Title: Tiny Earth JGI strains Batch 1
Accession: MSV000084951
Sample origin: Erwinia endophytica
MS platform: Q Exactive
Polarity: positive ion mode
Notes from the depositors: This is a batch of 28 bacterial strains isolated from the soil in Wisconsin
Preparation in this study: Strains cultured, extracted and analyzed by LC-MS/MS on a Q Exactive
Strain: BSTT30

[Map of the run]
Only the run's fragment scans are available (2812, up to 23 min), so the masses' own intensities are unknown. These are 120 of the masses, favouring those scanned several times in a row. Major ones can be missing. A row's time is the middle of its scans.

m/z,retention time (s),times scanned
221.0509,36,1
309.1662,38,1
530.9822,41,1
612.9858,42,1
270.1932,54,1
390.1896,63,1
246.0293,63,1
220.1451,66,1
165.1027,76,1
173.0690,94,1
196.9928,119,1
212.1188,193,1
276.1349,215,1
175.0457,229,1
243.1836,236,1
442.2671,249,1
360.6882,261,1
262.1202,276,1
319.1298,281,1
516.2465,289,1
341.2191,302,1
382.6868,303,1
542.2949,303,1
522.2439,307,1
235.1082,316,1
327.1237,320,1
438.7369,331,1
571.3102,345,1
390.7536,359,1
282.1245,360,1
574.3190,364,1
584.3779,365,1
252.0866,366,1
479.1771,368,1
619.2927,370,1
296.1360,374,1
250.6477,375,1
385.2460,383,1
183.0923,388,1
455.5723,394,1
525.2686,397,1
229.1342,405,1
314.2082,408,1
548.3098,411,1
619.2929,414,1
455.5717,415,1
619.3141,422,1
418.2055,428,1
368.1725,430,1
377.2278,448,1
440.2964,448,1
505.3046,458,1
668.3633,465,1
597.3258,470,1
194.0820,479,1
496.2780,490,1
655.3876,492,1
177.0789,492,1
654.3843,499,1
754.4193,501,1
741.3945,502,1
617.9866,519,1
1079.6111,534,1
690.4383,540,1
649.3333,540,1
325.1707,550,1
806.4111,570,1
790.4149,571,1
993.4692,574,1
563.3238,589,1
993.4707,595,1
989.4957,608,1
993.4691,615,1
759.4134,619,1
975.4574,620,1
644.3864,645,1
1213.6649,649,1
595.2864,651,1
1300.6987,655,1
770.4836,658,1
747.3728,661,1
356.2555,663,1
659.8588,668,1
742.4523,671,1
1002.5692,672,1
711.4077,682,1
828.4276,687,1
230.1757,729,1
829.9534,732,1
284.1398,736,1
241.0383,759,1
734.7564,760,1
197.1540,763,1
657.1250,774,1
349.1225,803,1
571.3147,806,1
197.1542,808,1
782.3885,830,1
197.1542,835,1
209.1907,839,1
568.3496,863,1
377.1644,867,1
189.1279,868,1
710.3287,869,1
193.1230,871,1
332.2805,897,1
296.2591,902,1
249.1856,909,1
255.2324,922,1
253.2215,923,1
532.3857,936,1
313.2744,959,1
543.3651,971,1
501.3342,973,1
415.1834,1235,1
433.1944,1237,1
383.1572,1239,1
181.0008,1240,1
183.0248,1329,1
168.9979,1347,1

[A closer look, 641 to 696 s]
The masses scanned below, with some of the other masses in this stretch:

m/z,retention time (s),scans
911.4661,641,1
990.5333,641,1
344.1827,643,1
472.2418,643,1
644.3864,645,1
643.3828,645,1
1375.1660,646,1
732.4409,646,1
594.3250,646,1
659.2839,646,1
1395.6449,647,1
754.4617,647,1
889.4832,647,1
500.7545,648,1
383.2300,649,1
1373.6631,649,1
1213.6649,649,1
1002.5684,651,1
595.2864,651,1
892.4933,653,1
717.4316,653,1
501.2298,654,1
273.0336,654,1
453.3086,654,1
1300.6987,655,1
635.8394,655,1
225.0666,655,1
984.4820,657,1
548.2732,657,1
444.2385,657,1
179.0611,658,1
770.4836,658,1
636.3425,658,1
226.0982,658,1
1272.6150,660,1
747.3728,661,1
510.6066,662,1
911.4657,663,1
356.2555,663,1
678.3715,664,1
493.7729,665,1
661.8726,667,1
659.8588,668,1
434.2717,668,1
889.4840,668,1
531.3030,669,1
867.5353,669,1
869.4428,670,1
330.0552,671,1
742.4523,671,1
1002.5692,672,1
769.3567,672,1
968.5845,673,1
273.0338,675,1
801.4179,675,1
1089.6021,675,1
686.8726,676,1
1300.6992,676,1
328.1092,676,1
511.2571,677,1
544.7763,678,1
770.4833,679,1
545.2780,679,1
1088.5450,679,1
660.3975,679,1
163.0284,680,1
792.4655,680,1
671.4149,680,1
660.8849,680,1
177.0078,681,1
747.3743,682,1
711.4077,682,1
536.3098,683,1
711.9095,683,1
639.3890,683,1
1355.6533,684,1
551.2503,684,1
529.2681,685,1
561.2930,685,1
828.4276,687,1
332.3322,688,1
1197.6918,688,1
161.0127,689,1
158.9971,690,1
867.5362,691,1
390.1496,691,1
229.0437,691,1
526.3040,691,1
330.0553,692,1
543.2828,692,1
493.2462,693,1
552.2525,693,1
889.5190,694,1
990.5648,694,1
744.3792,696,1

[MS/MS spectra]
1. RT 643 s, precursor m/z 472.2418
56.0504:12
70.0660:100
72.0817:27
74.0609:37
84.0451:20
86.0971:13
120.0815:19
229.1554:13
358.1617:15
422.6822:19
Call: Best ion formula, uncertain: C20H34N5O8+. (p = 0.59).
Annotated peaks:
56.0504 C3H6N+
70.0660 C4H8N+
72.0817 C4H10N+
74.0609 C3H8NO+
84.0451 C4H6NO+
86.0971 C5H12N+
120.0815 C8H10N+
229.1554 C11H21N2O3+
358.1617 C15H24N3O7+

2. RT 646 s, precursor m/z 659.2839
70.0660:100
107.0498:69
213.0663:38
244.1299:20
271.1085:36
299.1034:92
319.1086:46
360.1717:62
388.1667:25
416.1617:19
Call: Small ions: 107.0498 C7H7O+. Formula: undetermined. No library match.

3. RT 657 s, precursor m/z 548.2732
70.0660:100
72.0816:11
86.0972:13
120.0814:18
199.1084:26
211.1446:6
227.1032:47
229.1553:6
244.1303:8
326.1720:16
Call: Ion C26H38N5O8+, likely [M+H]+ of C26H37N5O8; structure open. (p = 1.00).
Ranked candidates for C26H37N5O8 [M+H]+:
CC(C)C(NC(=O)C(CCC(=O)O)NC(=O)C1CCCN1)C(=O)NC(Cc1ccccc1)C(=O)NCC(=O)O (in silico) (0.15)
not listed (0.85)
Annotated peaks:
70.0660 C4H8N+
72.0816 C4H10N+
86.0972 C5H12N+
120.0814 C8H10N+
199.1084 C9H15N2O3+
211.1446 C11H19N2O2+
227.1032 C10H15N2O4+
229.1553 C11H21N2O3+
244.1303 C10H18N3O4+
326.1720 C15H24N3O5+

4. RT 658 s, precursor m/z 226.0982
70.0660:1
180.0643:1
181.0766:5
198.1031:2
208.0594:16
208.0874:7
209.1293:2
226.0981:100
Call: Ion C13H12N3O+, likely [M+H]+ of C13H11N3O; structure open.

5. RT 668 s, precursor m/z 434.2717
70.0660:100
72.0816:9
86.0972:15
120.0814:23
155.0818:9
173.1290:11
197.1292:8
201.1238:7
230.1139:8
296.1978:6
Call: Small ions: 173.1290 C8H17N2O2+, 155.0818 C7H11N2O2+, 120.0814 C8H10N+, 86.0972 C5H12N+. Possible markers: 120.0814 (phenylalanine immonium). Formula: undetermined. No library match.

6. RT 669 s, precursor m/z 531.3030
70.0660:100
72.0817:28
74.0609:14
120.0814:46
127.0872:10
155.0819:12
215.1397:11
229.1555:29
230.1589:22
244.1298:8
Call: Small ions: 155.0819 C7H11N2O2+, 127.0872 C6H11N2O+, 120.0814 C8H10N+. Possible markers: 120.0814 (phenylalanine immonium). Formula: undetermined. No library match.

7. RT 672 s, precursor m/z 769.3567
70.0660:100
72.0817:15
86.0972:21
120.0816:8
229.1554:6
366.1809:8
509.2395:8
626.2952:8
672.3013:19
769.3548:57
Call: Ion C39H50N6NaO9+, likely [M+Na]+ of C39H50N6O9; structure open. (p = 0.95). Likely class: Polypeptides.
Annotated peaks:
70.0660 C4H8N+
72.0817 C4H10N+
86.0972 C5H12N+
120.0816 C8H10N+
229.1554 C11H21N2O3+
366.1809 C19H25N3NaO3+
509.2395 C25H34N4NaO6+
672.3013 C34H43N5NaO8+
769.3548 precursor

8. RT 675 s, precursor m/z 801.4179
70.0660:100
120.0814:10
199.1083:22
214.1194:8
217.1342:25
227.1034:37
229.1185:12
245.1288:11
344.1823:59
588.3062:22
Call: Small ions: 120.0814 C8H10N+. Formula: undetermined. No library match.

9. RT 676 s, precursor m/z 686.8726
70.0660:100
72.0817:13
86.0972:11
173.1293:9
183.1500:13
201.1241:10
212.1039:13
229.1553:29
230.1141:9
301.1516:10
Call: Small ions: 173.1293 C8H17N2O2+, 86.0972 C5H12N+. Formula: undetermined. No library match.

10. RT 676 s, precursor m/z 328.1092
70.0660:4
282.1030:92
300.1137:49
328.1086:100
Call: Ion C20H14N3O2+, likely [M+H]+ of C20H13N3O2; structure open. (p = 0.88).
Ranked candidates for C20H13N3O2 [M+H]+:
1-(1H-indol-3-yl)-9H-pyrido[3,4-b]indole-3-carboxylic acid, O=C(O)c1cc2c([nH]c3ccccc32)c(-c2c[nH]c3ccccc23)n1 (0.48)
1,3-bis(1H-indol-3-yl)pyrrole-2,5-dione, O=C1C=C(c2c[nH]c3ccccc23)C(=O)N1c1c[nH]c2ccccc12 (0.13)
Bisindolylmaleimide, O=C1N=C(O)C(c2c[nH]c3ccccc23)=C1c1c[nH]c2ccccc12 (0.08)
1-(1H-indol-5-yl)-9H-pyrido[3,4-b]indole-3-carboxylic acid, O=C(O)c1cc2c([nH]c3ccccc32)c(-c2ccc3[nH]ccc3c2)n1 (0.06)
not listed (0.25)
Annotated peaks:
282.1030 C19H12N3+
300.1137 C19H14N3O+
328.1086 precursor

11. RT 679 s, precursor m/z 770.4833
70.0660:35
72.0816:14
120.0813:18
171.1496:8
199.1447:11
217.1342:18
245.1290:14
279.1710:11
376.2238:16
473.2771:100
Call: Ion C40H64N7O8+, likely [M+H]+ of C40H63N7O8; structure open. (p = 0.74).
Ranked candidates for C40H63N7O8 [M+H]+:
CC(C)CC(NC(=O)C(Cc1ccccc1)NC(=O)C1CCCN1C(=O)C1CCCN1C(=O)C(NC(=O)C(NC(=O)C(N)C(C)C)C(C)C)C(C)C)C(=O)O (in silico) (0.14)
not listed (0.86)
Annotated peaks:
70.0660 C4H8N+
72.0816 C4H10N+
120.0813 C8H10N+
171.1496 C9H19N2O+
199.1447 C10H19N2O2+
217.1342 C13H17N2O+
245.1290 C14H17N2O2+
279.1710 C15H23N2O3+
376.2238 C20H30N3O4+
473.2771 C25H37N4O5+

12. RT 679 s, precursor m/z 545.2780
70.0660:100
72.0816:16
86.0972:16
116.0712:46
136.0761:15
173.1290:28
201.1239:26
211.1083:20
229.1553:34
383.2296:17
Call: Small ions: 173.1290 C8H17N2O2+, 136.0761 C8H10NO+, 116.0712 C5H10NO2+, 86.0972 C5H12N+. Possible markers: 86.0972 (leucine or isoleucine immonium). Formula: undetermined. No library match.

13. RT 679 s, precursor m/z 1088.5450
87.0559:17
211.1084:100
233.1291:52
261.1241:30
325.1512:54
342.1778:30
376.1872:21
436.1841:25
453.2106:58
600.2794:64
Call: Best ion formula, uncertain: C53H74N11O14+. (p = 0.51).
Annotated peaks:
87.0559 C3H7N2O+
211.1084 C10H15N2O3+
233.1291 C13H17N2O2+
261.1241 C14H17N2O3+
376.1872 C19H26N3O5+

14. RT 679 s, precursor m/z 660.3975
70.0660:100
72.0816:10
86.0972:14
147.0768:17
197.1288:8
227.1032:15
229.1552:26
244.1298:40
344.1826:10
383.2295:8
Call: Small ions: 147.0768 C5H11N2O3+, 86.0972 C5H12N+. Formula: undetermined. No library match.

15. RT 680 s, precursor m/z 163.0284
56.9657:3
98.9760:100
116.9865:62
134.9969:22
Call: Reads as inorganic or metal-containing ion. (p = 0.80)

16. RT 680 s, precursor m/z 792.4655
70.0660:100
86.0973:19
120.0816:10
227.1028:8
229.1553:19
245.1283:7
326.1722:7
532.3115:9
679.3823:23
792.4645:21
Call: Appears at about the same time as scan 11, and together they fit one molecule, C40H63N7O8, as [M+H]+ there and [M+Na]+ here. So this ion is probably C40H63N7NaO8+.
Annotated peaks:
70.0660 C4H8N+
86.0973 C5H12N+
120.0816 C8H10N+
229.1553 C11H21N2O3+
792.4645 precursor

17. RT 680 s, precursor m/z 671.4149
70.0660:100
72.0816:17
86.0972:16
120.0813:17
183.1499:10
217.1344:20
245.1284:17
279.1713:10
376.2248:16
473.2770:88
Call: [M+H]+ of C35H54N6O7; a weak lead is CC(C)CC(NC(=O)C(Cc1ccccc1)NC(=O)C1CCCN1C(=O)C1CCCN1C(=O)C(NC(=O)C(N)C(C)C)C(C)C)C(=O)O or something close to it. (p = 0.57).
Annotated peaks:
70.0660 C4H8N+
72.0816 C4H10N+
86.0972 C5H12N+
120.0813 C8H10N+
183.1499 C10H19N2O+
217.1344 C13H17N2O+
245.1284 C14H17N2O2+
279.1713 C15H23N2O3+
376.2248 C20H30N3O4+
473.2770 C25H37N4O5+

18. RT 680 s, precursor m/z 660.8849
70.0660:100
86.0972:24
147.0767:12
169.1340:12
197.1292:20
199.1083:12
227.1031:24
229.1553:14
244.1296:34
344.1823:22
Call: Small ions: 169.1340 C9H17N2O+, 147.0767 C5H11N2O3+, 86.0972 C5H12N+. Possible markers: 86.0972 (leucine or isoleucine immonium). Formula: undetermined. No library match.

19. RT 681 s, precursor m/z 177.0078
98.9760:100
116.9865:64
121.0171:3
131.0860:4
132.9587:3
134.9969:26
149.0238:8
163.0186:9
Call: Likely calcium adduct ion: CaC4H9O5+. (p = 0.91)

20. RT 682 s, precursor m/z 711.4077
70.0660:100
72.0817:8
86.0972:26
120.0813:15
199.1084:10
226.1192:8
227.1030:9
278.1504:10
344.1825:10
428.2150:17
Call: Small ions: 120.0813 C8H10N+, 86.0972 C5H12N+. Possible markers: 86.0972 (leucine or isoleucine immonium). Formula: undetermined. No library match.

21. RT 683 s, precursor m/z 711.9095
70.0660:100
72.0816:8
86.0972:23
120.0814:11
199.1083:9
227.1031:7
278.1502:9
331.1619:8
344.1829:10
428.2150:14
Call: Small ions: 120.0814 C8H10N+, 86.0972 C5H12N+. Possible markers: 86.0972 (leucine or isoleucine immonium). Formula: undetermined. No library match.

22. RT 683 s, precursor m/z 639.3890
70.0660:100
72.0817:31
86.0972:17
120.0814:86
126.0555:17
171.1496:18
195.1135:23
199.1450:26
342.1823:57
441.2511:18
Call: Best ion formula, uncertain: C34H51N6O6+. (p = 0.51).
Ranked candidates for C34H50N6O6 [M+H]+:
CC(C)C1NC(=O)C(Cc2ccccc2)NC(=O)C2CCCN2C(=O)C2CCCN2C(=O)C(C(C)C)NC(=O)C(C(C)C)NC1=O (in silico) (0.10)
not listed (0.90)
Annotated peaks:
70.0660 C4H8N+
72.0817 C4H10N+
86.0972 C5H12N+
120.0814 C8H10N+
126.0555 C6H8NO2+
171.1496 C9H19N2O+
195.1135 C10H15N2O2+
199.1450 C10H19N2O2+
342.1823 C19H24N3O3+
441.2511 C24H33N4O4+

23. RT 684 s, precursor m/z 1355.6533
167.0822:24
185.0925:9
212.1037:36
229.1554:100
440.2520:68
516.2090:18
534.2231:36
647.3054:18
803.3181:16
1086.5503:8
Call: Small ions: 167.0822 C8H11N2O2+. Formula: undetermined. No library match.

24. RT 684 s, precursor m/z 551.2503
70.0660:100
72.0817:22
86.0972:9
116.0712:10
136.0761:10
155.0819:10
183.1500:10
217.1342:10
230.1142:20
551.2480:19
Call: Best ion formula, uncertain: C27H36N4NaO7+. This scan alone may not settle the call. (p = 0.72).
Annotated peaks:
70.0660 C4H8N+
72.0817 C4H10N+
86.0972 C5H12N+
116.0712 C5H10NO2+
136.0761 C8H10NO+
155.0819 C7H11N2O2+
183.1500 C10H19N2O+
217.1342 C13H17N2O+
230.1142 C9H16N3O4+
551.2480 precursor

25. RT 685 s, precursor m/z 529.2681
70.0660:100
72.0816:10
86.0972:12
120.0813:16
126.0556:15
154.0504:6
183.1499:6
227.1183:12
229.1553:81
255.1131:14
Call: Best ion formula, uncertain: C27H37N4O7+. This ion alone may not settle the call. (p = 0.70).
Annotated peaks:
70.0660 C4H8N+
72.0816 C4H10N+
86.0972 C5H12N+
120.0813 C8H10N+
126.0556 C6H8NO2+
154.0504 C7H8NO3+
183.1499 C10H19N2O+
227.1183 C14H15N2O+
229.1553 C11H21N2O3+
255.1131 C15H15N2O2+

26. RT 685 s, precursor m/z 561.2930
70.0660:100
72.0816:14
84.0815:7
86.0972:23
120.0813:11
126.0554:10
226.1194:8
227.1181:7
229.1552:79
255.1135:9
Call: Small ions: 126.0554 C6H8NO2+, 120.0813 C8H10N+, 86.0972 C5H12N+, 84.0815 C5H10N+. Possible markers: 86.0972 (leucine or isoleucine immonium). Formula: undetermined. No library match.

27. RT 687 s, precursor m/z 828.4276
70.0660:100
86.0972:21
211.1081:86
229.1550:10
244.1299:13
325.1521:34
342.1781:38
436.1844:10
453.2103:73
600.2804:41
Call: Best ion formula, uncertain: C39H58N9O11+. (p = 0.59).
Annotated peaks:
70.0660 C4H8N+
86.0972 C5H12N+
211.1081 C10H15N2O3+
229.1550 C11H21N2O3+
244.1299 C10H18N3O4+
325.1521 C14H21N4O5+
600.2804 C28H38N7O8+

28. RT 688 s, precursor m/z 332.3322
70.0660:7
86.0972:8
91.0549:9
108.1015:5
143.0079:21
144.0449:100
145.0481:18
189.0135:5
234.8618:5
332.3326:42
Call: Composition C23H42N+; not identified further. This scan alone may not settle the call. Some main peaks are unassigned, so the spectrum may be mixed.

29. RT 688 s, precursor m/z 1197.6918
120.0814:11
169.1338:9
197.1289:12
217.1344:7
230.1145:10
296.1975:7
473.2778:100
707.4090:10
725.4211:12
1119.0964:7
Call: Best ion formula, uncertain: C58H93N12O15+. (p = 0.59).
Annotated peaks:
120.0814 C8H10N+
169.1338 C9H17N2O+
197.1289 C10H17N2O2+
217.1344 C13H17N2O+
230.1145 C9H16N3O4+
296.1975 C15H26N3O3+

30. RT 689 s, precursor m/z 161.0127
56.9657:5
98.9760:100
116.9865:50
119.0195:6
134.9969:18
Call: Likely magnesium adduct ion: MgC4H9O3S+. (p = 0.77)

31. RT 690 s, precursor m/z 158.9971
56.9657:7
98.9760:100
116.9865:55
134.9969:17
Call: Reads as inorganic or metal-containing ion. (p = 0.80)

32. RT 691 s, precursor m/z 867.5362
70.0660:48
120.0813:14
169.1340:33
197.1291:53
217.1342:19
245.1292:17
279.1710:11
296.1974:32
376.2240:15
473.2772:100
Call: Best ion formula, uncertain: C45H71N8O9+. (p = 0.66).
Annotated peaks:
70.0660 C4H8N+
120.0813 C8H10N+
169.1340 C9H17N2O+
197.1291 C10H17N2O2+
217.1342 C13H17N2O+
245.1292 C14H17N2O2+
279.1710 C15H23N2O3+
296.1974 C15H26N3O3+
376.2240 C20H30N3O4+

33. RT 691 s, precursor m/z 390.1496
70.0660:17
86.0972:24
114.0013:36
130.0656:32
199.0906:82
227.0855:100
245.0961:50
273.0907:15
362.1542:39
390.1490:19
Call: Composition C19H24N3O4S+; not identified further. (p = 0.97).
Annotated peaks:
70.0660 C4H8N+
86.0972 C5H12N+
114.0013 C4H4NOS+
130.0656 C9H8N+
199.0906 C9H15N2OS+
362.1542 C18H24N3O3S+
390.1490 precursor

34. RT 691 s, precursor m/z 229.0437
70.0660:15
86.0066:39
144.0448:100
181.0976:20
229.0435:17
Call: [M+H]+ of C12H8N2OS, probably Indothiazinone, O=C(c1nccs1)c1c[nH]c2ccccc12. (p = 0.80). Likely class: Indoles and derivatives.
Ranked candidates for C12H8N2OS [M+H]+:
Indothiazinone, O=C(c1nccs1)c1c[nH]c2ccccc12 (0.80)
not listed (0.20)
Annotated peaks:
86.0066 C3H4NS+
144.0448 C9H6NO+
229.0435 precursor

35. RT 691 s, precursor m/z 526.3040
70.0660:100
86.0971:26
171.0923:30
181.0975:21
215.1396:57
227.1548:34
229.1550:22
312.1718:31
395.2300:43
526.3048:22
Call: Small ions: 171.0923 C11H11N2+, 86.0971 C5H12N+. Possible markers: 86.0971 (leucine or isoleucine immonium). Formula: undetermined. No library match.

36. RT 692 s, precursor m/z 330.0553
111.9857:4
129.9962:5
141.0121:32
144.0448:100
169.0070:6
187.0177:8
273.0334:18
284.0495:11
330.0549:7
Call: [M+H]+ of C15H11N3O4S, probably Indolokine A3, O=C(O)CNC(=O)c1csc(C(=O)c2c[nH]c3ccccc23)n1. (p = 0.79).
Ranked candidates for C15H11N3O4S [M+H]+:
Indolokine A3, O=C(O)CNC(=O)c1csc(C(=O)c2c[nH]c3ccccc23)n1 (0.79)
not listed (0.21)
Annotated peaks:
129.9962 C4H4NO2S+
141.0121 C5H5N2OS+
144.0448 C9H6NO+
169.0070 C6H5N2O2S+
273.0334 C13H9N2O3S+
284.0495 C14H10N3O2S+
330.0549 precursor

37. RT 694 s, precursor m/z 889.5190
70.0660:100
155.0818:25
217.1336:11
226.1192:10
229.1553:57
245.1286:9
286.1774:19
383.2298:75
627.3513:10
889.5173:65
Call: Ion C45H70N8NaO9+, likely [M+Na]+ of C45H70N8O9; structure open. This ion alone may not settle the call. (p = 0.72).
Annotated peaks:
70.0660 C4H8N+
155.0818 C7H11N2O2+
217.1336 C13H17N2O+
226.1192 C10H16N3O3+
229.1553 C11H21N2O3+
245.1286 C14H17N2O2+
286.1774 C13H24N3O4+
889.5173 precursor

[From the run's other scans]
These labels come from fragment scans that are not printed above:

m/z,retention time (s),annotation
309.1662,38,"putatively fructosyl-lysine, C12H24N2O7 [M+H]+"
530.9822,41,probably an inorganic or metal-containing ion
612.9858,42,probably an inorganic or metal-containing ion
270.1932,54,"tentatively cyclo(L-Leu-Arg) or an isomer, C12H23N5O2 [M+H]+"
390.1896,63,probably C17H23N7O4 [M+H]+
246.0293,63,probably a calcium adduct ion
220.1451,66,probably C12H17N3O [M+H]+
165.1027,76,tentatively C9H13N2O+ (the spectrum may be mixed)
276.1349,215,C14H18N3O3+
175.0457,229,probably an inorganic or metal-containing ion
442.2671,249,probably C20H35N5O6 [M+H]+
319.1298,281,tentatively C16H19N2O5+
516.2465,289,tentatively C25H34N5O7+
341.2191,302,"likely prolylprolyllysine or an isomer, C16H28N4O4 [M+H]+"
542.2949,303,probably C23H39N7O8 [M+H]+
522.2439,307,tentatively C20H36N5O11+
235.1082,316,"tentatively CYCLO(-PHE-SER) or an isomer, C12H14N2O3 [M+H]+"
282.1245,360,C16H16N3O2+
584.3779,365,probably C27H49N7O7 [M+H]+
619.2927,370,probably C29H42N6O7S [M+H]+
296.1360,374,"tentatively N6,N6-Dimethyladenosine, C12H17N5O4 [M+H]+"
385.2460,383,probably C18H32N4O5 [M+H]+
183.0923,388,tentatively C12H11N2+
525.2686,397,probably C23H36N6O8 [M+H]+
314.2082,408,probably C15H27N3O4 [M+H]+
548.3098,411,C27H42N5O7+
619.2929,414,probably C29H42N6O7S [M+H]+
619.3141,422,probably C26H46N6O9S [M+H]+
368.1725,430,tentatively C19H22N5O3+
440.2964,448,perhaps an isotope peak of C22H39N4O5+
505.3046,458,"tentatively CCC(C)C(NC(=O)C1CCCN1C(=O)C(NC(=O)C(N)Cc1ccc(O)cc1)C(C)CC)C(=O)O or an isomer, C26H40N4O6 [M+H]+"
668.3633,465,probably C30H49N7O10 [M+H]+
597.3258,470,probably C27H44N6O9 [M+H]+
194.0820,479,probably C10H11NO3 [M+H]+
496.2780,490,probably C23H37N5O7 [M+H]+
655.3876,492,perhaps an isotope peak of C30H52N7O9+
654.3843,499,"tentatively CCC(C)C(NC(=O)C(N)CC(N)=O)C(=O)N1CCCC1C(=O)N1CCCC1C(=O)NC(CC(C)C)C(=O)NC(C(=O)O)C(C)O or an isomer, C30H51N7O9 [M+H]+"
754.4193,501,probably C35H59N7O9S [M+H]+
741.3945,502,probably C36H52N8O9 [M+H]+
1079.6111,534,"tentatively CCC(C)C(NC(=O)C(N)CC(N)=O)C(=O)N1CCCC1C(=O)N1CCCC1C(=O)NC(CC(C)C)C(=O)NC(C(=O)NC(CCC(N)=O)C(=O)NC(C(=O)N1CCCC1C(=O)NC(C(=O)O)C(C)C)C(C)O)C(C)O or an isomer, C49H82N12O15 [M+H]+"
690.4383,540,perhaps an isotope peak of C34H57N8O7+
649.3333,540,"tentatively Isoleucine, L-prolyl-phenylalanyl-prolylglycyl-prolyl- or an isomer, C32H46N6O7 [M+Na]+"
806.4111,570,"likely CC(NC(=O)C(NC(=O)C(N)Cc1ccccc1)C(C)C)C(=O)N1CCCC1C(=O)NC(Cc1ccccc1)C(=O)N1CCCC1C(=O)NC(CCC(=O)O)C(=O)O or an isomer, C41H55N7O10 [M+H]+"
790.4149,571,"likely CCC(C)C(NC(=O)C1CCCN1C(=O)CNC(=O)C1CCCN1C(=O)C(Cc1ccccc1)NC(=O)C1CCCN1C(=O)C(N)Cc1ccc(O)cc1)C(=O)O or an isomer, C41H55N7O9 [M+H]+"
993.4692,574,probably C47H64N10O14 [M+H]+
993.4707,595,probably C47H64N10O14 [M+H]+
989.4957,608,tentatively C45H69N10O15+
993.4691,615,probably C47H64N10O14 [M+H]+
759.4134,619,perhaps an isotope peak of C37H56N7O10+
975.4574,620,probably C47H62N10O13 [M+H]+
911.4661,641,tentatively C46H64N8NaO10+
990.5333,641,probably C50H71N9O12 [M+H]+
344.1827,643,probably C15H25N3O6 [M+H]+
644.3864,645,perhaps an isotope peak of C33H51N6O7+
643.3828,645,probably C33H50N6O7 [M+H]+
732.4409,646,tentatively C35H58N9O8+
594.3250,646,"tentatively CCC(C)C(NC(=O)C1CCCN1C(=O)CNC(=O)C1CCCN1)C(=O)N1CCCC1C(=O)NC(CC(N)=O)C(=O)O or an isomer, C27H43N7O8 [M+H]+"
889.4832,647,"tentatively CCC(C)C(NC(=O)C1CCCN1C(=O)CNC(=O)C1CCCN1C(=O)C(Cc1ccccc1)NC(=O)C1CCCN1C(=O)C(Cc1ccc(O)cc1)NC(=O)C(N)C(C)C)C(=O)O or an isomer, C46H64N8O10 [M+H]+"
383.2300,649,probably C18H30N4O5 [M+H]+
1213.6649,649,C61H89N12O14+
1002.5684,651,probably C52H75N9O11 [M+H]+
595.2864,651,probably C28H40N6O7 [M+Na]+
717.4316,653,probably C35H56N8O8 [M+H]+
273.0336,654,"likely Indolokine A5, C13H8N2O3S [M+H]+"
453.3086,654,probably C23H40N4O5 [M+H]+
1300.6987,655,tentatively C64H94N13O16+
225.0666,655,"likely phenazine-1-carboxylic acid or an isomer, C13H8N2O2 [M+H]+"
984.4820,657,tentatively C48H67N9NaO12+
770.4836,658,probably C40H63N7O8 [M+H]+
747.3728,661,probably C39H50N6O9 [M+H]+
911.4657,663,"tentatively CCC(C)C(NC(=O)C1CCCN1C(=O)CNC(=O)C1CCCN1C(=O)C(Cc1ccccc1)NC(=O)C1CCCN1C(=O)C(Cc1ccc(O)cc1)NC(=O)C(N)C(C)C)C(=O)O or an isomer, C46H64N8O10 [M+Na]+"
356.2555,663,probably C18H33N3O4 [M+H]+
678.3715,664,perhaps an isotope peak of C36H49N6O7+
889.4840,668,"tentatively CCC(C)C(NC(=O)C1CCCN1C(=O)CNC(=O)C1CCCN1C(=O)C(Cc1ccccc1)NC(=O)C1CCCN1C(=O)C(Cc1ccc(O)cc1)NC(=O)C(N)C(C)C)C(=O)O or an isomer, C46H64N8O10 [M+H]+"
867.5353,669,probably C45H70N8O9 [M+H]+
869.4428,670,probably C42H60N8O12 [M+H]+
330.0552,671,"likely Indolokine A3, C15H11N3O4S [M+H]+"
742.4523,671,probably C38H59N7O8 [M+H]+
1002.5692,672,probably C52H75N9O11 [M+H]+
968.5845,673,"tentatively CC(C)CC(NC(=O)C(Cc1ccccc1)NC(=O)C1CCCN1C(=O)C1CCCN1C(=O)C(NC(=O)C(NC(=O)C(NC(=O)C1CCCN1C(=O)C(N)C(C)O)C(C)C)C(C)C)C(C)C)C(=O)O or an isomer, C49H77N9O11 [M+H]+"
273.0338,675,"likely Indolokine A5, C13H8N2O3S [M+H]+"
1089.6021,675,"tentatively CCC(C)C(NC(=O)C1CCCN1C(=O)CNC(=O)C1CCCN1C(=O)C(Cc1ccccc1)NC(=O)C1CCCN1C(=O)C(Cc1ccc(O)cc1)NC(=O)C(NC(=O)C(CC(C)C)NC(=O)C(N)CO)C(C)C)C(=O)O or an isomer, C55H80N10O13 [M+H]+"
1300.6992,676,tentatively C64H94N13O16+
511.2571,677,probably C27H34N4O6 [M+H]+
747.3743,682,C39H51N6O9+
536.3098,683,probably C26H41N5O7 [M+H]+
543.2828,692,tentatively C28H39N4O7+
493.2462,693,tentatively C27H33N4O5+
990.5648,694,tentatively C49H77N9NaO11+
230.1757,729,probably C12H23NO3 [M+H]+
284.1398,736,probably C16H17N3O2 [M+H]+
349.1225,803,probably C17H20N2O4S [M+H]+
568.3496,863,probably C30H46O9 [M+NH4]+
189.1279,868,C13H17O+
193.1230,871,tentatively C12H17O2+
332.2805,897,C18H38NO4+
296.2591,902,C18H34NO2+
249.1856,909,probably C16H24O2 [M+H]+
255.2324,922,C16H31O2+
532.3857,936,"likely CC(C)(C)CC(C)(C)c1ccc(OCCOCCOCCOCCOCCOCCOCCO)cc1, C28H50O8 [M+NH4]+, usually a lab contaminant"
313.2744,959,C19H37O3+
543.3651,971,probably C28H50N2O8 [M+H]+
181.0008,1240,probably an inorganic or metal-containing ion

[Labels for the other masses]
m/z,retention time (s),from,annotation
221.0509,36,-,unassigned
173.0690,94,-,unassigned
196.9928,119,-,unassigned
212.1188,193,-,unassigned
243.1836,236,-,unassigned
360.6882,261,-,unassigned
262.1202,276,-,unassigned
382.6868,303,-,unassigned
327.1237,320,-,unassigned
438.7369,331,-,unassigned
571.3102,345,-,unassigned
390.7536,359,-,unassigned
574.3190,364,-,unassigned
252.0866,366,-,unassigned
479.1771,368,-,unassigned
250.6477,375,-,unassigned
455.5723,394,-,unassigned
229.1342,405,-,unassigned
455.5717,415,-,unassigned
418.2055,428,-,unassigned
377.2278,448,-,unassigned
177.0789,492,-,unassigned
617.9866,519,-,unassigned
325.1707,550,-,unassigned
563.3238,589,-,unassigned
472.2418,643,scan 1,tentatively C20H34N5O8+
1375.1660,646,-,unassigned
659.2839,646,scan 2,unassigned
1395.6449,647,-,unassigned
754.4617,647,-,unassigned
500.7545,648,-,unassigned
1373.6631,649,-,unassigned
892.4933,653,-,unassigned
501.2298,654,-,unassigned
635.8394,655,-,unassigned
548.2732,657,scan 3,probably C26H37N5O8 [M+H]+
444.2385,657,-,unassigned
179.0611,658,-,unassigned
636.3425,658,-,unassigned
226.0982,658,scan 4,probably C13H11N3O [M+H]+
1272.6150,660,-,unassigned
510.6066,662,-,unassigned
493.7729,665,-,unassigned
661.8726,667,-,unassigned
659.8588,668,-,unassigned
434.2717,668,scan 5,unassigned
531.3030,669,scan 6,unassigned
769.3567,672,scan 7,probably C39H50N6O9 [M+Na]+
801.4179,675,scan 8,unassigned
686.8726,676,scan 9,unassigned
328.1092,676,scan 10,probably C20H13N3O2 [M+H]+
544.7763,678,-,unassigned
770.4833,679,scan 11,probably C40H63N7O8 [M+H]+
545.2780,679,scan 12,unassigned
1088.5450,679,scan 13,tentatively C53H74N11O14+
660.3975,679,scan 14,unassigned
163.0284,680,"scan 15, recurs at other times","probably an inorganic or metal-containing ion (perhaps background, or a peak's tail)"
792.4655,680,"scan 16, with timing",probably [M+Na]+ of the molecule that gives 770.4833 (C40H63N7O8)
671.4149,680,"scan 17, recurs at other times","tentatively CC(C)CC(NC(=O)C(Cc1ccccc1)NC(=O)C1CCCN1C(=O)C1CCCN1C(=O)C(NC(=O)C(N)C(C)C)C(C)C)C(=O)O or an isomer, C35H54N6O7 [M+H]+ (perhaps background, or a peak's tail)"
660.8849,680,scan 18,unassigned
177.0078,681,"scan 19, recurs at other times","probably a calcium adduct ion (perhaps background, or a peak's tail)"
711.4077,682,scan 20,unassigned
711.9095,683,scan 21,unassigned
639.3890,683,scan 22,tentatively C34H51N6O6+
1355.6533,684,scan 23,unassigned
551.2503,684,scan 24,tentatively C27H36N4NaO7+
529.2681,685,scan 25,tentatively C27H37N4O7+
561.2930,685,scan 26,unassigned
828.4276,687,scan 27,tentatively C39H58N9O11+
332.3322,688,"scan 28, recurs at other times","probably C23H42N+ (the spectrum may be mixed) (perhaps background, or a peak's tail)"
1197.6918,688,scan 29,tentatively C58H93N12O15+
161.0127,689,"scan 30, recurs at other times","probably a magnesium adduct ion (perhaps background, or a peak's tail)"
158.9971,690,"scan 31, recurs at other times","probably an inorganic or metal-containing ion (perhaps background, or a peak's tail)"
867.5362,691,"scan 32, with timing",probably [M+H]+ of the molecule that gives 889.5190 (C45H70N8O9)
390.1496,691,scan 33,C19H24N3O4S+
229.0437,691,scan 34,"likely Indothiazinone, C12H8N2OS [M+H]+"
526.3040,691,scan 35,unassigned
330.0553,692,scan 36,"likely Indolokine A3, C15H11N3O4S [M+H]+"
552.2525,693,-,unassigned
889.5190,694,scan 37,probably C45H70N8O9 [M+Na]+
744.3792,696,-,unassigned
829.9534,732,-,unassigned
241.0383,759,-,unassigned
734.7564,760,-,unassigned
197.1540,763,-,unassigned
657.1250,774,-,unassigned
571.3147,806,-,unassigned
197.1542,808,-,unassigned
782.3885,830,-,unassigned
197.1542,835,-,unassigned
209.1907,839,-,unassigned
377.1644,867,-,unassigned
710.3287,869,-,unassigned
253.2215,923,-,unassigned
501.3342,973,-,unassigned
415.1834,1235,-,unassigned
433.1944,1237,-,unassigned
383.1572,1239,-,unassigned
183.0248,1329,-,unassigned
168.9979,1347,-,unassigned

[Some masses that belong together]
- At 679 s, 2 masses probably come from one molecule, C40H63N7O8: 770.4833 [M+H]+ and 792.4655 [M+Na]+.
- At 694 s, 2 masses probably come from one molecule, C45H70N8O9: 889.5190 [M+Na]+ and 867.5362 [M+H]+.